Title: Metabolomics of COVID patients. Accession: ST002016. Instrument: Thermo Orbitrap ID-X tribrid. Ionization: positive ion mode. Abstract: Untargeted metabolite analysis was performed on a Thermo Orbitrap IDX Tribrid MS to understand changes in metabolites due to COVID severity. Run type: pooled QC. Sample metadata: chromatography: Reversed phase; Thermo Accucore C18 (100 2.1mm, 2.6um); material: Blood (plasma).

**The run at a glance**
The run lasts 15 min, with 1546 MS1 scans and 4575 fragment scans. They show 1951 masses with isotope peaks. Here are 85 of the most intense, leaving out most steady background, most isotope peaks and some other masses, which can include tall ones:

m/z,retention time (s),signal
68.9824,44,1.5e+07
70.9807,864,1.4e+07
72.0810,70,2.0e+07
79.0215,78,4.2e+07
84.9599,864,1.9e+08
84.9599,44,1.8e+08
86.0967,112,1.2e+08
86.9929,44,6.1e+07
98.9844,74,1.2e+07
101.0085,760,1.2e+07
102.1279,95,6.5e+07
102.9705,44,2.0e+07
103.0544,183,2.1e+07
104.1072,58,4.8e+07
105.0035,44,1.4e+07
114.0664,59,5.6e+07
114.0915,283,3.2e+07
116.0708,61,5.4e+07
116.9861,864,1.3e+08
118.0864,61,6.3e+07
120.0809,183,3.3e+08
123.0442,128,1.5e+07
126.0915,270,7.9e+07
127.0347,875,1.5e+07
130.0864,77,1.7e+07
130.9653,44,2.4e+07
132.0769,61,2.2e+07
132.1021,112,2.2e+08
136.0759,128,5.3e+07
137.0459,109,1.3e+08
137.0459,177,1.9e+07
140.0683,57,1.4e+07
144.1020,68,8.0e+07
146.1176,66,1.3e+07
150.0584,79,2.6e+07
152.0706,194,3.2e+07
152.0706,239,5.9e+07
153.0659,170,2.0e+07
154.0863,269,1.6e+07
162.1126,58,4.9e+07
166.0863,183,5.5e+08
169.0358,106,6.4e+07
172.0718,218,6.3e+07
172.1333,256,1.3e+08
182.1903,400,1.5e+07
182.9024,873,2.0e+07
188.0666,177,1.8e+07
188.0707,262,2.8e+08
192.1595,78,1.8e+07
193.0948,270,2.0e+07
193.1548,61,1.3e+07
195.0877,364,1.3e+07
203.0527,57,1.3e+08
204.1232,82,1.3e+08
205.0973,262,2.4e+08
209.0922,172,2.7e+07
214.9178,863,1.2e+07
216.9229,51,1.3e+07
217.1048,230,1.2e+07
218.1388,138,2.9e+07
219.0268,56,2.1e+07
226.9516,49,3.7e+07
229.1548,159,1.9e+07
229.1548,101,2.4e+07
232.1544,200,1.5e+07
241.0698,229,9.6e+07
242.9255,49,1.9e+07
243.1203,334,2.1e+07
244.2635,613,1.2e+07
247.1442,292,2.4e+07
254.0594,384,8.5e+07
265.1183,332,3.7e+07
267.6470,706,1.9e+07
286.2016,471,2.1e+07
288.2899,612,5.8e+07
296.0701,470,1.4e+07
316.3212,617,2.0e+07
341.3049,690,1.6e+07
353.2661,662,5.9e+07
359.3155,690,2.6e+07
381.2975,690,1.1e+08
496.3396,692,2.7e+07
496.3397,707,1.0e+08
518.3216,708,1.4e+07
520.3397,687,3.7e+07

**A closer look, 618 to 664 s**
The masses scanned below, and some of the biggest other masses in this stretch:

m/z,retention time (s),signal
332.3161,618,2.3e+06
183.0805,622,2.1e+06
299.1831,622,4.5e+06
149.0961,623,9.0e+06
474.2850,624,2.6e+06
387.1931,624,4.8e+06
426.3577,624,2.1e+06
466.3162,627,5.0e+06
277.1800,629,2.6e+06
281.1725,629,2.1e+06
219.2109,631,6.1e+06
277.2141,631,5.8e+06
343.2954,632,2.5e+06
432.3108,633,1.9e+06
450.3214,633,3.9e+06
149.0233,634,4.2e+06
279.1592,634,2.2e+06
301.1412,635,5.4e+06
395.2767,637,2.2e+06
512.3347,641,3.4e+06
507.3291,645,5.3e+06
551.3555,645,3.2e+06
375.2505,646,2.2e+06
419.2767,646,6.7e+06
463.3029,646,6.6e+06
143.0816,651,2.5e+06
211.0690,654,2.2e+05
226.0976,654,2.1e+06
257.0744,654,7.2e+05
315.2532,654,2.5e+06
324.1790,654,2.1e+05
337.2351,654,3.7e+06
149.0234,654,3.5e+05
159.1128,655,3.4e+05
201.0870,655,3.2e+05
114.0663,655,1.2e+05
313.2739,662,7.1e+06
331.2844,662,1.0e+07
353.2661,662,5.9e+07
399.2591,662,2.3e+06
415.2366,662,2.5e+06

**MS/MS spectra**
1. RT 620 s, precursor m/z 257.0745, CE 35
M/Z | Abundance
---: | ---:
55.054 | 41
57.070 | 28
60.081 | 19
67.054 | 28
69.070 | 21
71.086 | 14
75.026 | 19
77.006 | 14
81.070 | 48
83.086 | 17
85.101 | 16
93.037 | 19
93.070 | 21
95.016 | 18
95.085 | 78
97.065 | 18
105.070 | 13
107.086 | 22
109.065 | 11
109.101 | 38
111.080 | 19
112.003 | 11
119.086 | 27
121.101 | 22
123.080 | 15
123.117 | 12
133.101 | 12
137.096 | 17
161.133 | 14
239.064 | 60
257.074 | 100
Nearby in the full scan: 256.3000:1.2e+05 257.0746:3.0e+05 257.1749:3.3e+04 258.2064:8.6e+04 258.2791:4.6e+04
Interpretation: Tentatively Ethylenediaminetriacetic acid, O=C(O)CNCCN(CC(=O)O)CC(=O)O (C8H14N2O6, [M+Na]+). Another ion of the same compound would help confirm this. Estimated probability 0.68.
Peaks: 257.074: C8H14N2NaO6+ (precursor); 239.064: C8H12N2NaO5+; 123.080: C8H11O+; 112.003: C4H2NO3+; 111.080: C7H11O+; 109.065: C7H9O+; 107.086: C8H11+; 105.070: C8H9+; 97.065: C6H9O+; 95.085: C7H11+; 93.070: C7H9+; 85.101: C6H13+; 83.086: C6H11+; 81.070: C6H9+; 71.086: C5H11+; 69.070: C5H9+; 67.054: C5H7+; 60.081: C3H10N+; 57.070: C4H9+; 55.054: C4H7+

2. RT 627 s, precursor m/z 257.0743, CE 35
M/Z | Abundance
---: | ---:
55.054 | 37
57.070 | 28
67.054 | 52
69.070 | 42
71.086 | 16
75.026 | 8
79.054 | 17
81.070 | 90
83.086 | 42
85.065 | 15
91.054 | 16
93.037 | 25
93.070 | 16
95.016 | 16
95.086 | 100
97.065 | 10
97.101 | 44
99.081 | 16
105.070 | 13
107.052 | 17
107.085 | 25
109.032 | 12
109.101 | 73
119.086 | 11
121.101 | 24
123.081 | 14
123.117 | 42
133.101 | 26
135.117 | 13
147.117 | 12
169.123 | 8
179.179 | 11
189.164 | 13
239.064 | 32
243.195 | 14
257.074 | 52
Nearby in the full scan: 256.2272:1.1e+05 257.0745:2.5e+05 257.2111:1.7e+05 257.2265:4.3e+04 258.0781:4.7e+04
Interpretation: Ion formula probably C8H14N2NaO6+. Another ion of the same compound would help confirm this. Estimated probability 0.84. The spectrum may be mixed.
Peaks: 257.074: C8H14N2NaO6+ (precursor); 239.064: C8H12N2NaO5+; 123.081: C8H11O+; 107.085: C8H11+; 105.070: C8H9+; 99.081: C6H11O+; 97.101: C7H13+; 97.065: C6H9O+; 95.086: C7H11+; 93.070: C7H9+; 91.054: C7H7+; 85.065: C5H9O+; 83.086: C6H11+; 81.070: C6H9+; 79.054: C6H7+; 71.086: C5H11+; 69.070: C5H9+; 67.054: C5H7+; 57.070: C4H9+; 55.054: C4H7+

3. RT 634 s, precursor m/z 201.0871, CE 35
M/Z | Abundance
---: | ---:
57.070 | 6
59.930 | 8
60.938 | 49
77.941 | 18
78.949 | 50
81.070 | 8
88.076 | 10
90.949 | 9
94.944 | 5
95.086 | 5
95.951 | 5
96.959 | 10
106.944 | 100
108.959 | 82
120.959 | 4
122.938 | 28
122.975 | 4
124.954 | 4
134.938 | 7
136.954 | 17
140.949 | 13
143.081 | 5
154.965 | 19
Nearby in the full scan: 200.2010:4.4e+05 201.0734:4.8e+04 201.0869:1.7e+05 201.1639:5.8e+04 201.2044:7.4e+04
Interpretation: Reads as inorganic or metal-containing ion. Estimated probability 0.80. The spectrum may be mixed.

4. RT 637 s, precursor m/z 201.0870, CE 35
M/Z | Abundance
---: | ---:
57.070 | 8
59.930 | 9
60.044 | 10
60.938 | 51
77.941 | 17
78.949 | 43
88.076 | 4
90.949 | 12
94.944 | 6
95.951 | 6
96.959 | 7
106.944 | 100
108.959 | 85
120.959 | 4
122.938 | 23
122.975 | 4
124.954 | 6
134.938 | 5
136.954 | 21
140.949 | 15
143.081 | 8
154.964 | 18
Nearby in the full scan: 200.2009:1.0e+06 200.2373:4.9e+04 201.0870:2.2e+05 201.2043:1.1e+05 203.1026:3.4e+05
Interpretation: Reads as inorganic or metal-containing ion. Estimated probability 0.80.

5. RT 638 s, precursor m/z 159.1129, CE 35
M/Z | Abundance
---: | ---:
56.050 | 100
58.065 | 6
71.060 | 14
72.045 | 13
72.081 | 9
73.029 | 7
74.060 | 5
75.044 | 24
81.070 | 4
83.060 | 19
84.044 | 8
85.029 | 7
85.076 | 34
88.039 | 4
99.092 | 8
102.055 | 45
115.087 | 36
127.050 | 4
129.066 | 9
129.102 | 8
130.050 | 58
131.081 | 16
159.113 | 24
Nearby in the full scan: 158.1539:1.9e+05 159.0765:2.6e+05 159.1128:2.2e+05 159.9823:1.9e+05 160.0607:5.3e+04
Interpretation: Ion formula probably C7H15N2O2+. Estimated probability 0.76. The spectrum may be mixed.
Peaks: 159.113: C7H15N2O2+ (precursor); 131.081: C5H11N2O2+; 129.102: C6H13N2O+; 129.066: C5H9N2O2+; 115.087: C5H11N2O+; 102.055: C4H8NO2+; 99.092: C5H11N2+; 88.039: C3H6NO2+; 85.076: C4H9N2+; 85.029: C4H5O2+; 84.044: C4H6NO+; 83.060: C4H7N2+; 81.070: C6H9+; 75.044: C3H7O2+; 74.060: C3H8NO+; 73.029: C3H5O2+; 72.081: C4H10N+; 72.045: C3H6NO+; 71.060: C3H7N2+; 58.065: C3H8N+; 56.050: C3H6N+

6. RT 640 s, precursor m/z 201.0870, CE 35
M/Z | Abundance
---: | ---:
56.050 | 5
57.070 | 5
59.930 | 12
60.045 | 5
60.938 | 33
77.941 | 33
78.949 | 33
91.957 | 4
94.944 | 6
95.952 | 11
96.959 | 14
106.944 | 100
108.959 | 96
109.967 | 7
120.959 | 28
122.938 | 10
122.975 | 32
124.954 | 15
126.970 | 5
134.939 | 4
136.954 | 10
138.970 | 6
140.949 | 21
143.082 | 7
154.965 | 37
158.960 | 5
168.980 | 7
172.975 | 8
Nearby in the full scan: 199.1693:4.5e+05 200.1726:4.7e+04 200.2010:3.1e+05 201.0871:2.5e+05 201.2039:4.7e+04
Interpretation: Reads as inorganic or metal-containing ion. Estimated probability 0.80.

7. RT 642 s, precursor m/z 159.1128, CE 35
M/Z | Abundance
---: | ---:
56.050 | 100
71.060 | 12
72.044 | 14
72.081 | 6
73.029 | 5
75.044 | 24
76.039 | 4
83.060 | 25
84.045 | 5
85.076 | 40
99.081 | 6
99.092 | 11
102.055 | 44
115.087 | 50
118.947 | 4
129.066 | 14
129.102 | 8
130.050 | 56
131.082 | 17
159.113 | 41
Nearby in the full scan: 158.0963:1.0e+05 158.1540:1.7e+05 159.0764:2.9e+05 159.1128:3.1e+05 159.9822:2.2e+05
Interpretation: Ion formula probably C7H15N2O2+. Estimated probability 0.76. The spectrum may be mixed.
Peaks: 159.113: C7H15N2O2+ (precursor); 131.082: C5H11N2O2+; 129.102: C6H13N2O+; 129.066: C5H9N2O2+; 115.087: C5H11N2O+; 102.055: C4H8NO2+; 99.092: C5H11N2+; 99.081: C6H11O+; 85.076: C4H9N2+; 84.045: C4H6NO+; 83.060: C4H7N2+; 76.039: C2H6NO2+; 75.044: C3H7O2+; 73.029: C3H5O2+; 72.081: C4H10N+; 72.044: C3H6NO+; 71.060: C3H7N2+; 56.050: C3H6N+

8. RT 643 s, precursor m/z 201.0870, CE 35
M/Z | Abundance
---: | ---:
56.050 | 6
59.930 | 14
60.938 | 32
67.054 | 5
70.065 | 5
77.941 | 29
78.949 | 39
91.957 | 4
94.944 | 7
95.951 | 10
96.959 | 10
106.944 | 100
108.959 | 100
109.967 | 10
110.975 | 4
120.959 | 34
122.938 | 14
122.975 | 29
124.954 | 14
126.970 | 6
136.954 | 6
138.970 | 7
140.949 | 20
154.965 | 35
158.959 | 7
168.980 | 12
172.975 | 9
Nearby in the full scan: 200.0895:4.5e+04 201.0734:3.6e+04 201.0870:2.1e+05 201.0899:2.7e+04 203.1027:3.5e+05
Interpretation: Reads as inorganic or metal-containing ion. Estimated probability 0.80.

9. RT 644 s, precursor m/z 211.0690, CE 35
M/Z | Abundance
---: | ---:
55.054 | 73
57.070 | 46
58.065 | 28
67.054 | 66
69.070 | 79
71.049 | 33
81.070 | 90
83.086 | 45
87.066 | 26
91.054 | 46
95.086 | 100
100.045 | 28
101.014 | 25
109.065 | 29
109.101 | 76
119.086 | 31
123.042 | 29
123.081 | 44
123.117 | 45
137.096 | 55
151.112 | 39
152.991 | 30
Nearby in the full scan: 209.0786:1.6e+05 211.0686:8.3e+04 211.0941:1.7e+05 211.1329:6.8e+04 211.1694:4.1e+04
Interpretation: Composition C7H12N2NaO4+; not identified further. Another ion of the same compound would help confirm this. Estimated probability 0.93.
Peaks: 152.991: C3H2N2NaO4+; 123.042: C5H8NaO2+; 109.065: C7H9O+; 95.086: C7H11+; 91.054: C7H7+; 83.086: C6H11+; 81.070: C6H9+; 71.049: C4H7O+; 69.070: C5H9+; 67.054: C5H7+; 58.065: C3H8N+; 57.070: C4H9+; 55.054: C4H7+

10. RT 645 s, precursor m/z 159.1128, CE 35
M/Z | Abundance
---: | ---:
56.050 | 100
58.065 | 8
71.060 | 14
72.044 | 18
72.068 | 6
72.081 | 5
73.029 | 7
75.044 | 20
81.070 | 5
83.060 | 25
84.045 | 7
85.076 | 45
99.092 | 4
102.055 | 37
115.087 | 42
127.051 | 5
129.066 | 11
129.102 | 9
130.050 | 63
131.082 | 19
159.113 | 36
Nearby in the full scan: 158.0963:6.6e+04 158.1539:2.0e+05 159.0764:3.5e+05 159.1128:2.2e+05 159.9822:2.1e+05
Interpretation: Ion formula probably C7H15N2O2+. Estimated probability 0.76. The spectrum may be mixed.
Peaks: 159.113: C7H15N2O2+ (precursor); 131.082: C5H11N2O2+; 129.102: C6H13N2O+; 129.066: C5H9N2O2+; 115.087: C5H11N2O+; 102.055: C4H8NO2+; 99.092: C5H11N2+; 85.076: C4H9N2+; 84.045: C4H6NO+; 83.060: C4H7N2+; 81.070: C6H9+; 75.044: C3H7O2+; 73.029: C3H5O2+; 72.081: C4H10N+; 72.044: C3H6NO+; 71.060: C3H7N2+; 58.065: C3H8N+; 56.050: C3H6N+

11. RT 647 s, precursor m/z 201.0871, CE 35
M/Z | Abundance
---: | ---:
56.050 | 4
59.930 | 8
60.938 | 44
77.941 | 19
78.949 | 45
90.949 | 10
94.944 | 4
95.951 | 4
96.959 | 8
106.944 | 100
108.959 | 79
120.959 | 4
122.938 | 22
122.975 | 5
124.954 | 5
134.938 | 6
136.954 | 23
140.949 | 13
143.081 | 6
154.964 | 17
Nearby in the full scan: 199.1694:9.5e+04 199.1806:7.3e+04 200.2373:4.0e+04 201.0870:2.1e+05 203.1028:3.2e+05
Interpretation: Reads as inorganic or metal-containing ion. Estimated probability 0.80.

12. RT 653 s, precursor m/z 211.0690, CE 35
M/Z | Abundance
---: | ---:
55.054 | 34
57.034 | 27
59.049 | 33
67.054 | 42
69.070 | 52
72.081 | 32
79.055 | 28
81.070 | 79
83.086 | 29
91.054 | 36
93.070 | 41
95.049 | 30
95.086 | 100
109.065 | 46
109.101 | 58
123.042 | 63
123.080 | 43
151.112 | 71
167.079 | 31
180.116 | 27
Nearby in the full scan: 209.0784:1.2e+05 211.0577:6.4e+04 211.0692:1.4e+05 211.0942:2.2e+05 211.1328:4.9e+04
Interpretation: Composition C7H12N2NaO4+; not identified further. Another ion of the same compound would help confirm this. Estimated probability 0.94.
Peaks: 167.079: C6H12N2NaO2+; 123.042: C5H8NaO2+; 109.065: C7H9O+; 95.086: C7H11+; 95.049: C6H7O+; 93.070: C7H9+; 91.054: C7H7+; 83.086: C6H11+; 81.070: C6H9+; 79.055: C6H7+; 72.081: C4H10N+; 69.070: C5H9+; 67.054: C5H7+; 59.049: C3H7O+; 57.034: C3H5O+; 55.054: C4H7+

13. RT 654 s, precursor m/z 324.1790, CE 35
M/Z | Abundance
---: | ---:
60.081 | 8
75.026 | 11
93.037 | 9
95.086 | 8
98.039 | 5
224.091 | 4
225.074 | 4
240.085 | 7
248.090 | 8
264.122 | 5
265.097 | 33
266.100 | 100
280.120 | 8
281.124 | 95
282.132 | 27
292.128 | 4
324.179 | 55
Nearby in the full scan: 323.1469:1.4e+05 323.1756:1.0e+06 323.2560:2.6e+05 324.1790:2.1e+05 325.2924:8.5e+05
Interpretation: Ion formula probably C20H23N2O2+. The selected precursor is its M+1 isotope peak.

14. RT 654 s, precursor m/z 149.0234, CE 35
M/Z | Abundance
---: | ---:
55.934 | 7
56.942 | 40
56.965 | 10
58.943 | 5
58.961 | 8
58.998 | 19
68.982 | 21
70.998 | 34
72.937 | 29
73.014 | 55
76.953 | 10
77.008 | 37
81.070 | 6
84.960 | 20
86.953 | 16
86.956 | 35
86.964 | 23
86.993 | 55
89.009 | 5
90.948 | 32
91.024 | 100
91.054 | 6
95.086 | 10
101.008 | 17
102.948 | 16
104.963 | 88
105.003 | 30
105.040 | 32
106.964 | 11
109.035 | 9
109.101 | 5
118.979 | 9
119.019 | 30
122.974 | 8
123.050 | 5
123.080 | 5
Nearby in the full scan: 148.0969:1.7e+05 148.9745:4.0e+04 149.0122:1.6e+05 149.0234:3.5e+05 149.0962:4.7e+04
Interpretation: No annotation.

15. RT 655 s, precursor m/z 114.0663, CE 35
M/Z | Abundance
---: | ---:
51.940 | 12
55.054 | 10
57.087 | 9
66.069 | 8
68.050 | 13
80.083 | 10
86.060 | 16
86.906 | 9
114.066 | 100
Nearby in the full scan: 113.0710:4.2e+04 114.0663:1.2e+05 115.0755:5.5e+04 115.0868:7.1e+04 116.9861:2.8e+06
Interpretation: Likely formula C4H7N3O ([M+H]+, ion C4H8N3O+).

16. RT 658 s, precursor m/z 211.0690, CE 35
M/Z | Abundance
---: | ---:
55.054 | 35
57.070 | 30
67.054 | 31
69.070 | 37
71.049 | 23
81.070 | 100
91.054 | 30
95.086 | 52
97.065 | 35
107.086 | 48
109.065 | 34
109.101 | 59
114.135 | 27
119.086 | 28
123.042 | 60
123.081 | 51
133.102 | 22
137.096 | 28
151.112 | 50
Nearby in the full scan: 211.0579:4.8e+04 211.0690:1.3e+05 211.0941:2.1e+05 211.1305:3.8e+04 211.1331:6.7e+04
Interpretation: Composition C7H12N2NaO4+; not identified further. Another ion of the same compound would help confirm this. Estimated probability 0.93.
Peaks: 123.042: C5H8NaO2+; 109.065: C7H9O+; 97.065: C6H9O+; 95.086: C7H11+; 91.054: C7H7+; 81.070: C6H9+; 71.049: C4H7O+; 69.070: C5H9+; 67.054: C5H7+; 57.070: C4H9+; 55.054: C4H7+

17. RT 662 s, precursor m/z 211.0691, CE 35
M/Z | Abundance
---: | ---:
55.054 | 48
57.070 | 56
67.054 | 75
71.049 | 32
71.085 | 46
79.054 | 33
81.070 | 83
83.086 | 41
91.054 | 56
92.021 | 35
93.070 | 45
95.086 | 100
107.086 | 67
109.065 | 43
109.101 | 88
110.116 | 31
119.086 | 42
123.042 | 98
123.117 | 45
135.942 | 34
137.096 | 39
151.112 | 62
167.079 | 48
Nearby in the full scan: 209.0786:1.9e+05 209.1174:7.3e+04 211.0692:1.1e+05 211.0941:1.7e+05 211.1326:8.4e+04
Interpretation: Composition C7H12N2NaO4+; not identified further. Another ion of the same compound would help confirm this. Estimated probability 0.91.
Peaks: 167.079: C6H12N2NaO2+; 123.042: C5H8NaO2+; 109.065: C7H9O+; 95.086: C7H11+; 93.070: C7H9+; 91.054: C7H7+; 83.086: C6H11+; 81.070: C6H9+; 79.054: C6H7+; 71.085: C5H11+; 71.049: C4H7O+; 67.054: C5H7+; 57.070: C4H9+; 55.054: C4H7+

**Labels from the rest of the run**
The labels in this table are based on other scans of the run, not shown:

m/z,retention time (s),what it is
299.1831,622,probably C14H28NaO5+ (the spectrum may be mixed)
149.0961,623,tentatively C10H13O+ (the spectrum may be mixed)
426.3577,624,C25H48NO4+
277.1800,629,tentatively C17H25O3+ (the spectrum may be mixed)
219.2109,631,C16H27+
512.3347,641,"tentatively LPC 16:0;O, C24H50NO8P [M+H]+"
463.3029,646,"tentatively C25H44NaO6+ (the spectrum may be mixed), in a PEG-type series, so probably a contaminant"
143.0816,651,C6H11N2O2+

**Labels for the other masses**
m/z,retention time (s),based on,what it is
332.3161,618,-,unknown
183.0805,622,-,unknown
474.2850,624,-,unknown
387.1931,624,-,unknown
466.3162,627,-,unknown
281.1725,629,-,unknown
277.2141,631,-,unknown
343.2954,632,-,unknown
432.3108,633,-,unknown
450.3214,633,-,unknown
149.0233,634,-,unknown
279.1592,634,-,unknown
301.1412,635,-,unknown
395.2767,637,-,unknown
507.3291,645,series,"likely an ethoxylated polymer, one of a series 44.026 Da apart in neutral mass"
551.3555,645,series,"likely an ethoxylated polymer, one of a series 44.026 Da apart in neutral mass"
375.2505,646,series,"likely an ethoxylated polymer, one of a series 44.026 Da apart in neutral mass"
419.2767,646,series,"likely an ethoxylated polymer, one of a series 44.026 Da apart in neutral mass"
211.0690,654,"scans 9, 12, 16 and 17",probably C7H12N2NaO4+
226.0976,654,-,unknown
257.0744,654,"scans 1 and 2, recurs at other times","tentatively Ethylenediaminetriacetic acid, C8H14N2O6 [M+Na]+ (perhaps background, or a peak's tail)"
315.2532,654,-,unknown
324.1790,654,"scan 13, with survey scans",probably an isotope peak of 323.1756
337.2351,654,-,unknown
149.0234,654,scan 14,unknown
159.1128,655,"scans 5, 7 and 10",tentatively C7H15N2O2+ (the spectrum may be mixed)
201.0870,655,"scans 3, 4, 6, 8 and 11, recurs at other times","probably an inorganic or metal-containing ion (perhaps background, or a peak's tail)"
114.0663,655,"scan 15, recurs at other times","probably C4H7N3O [M+H]+ (perhaps background, or a peak's tail)"
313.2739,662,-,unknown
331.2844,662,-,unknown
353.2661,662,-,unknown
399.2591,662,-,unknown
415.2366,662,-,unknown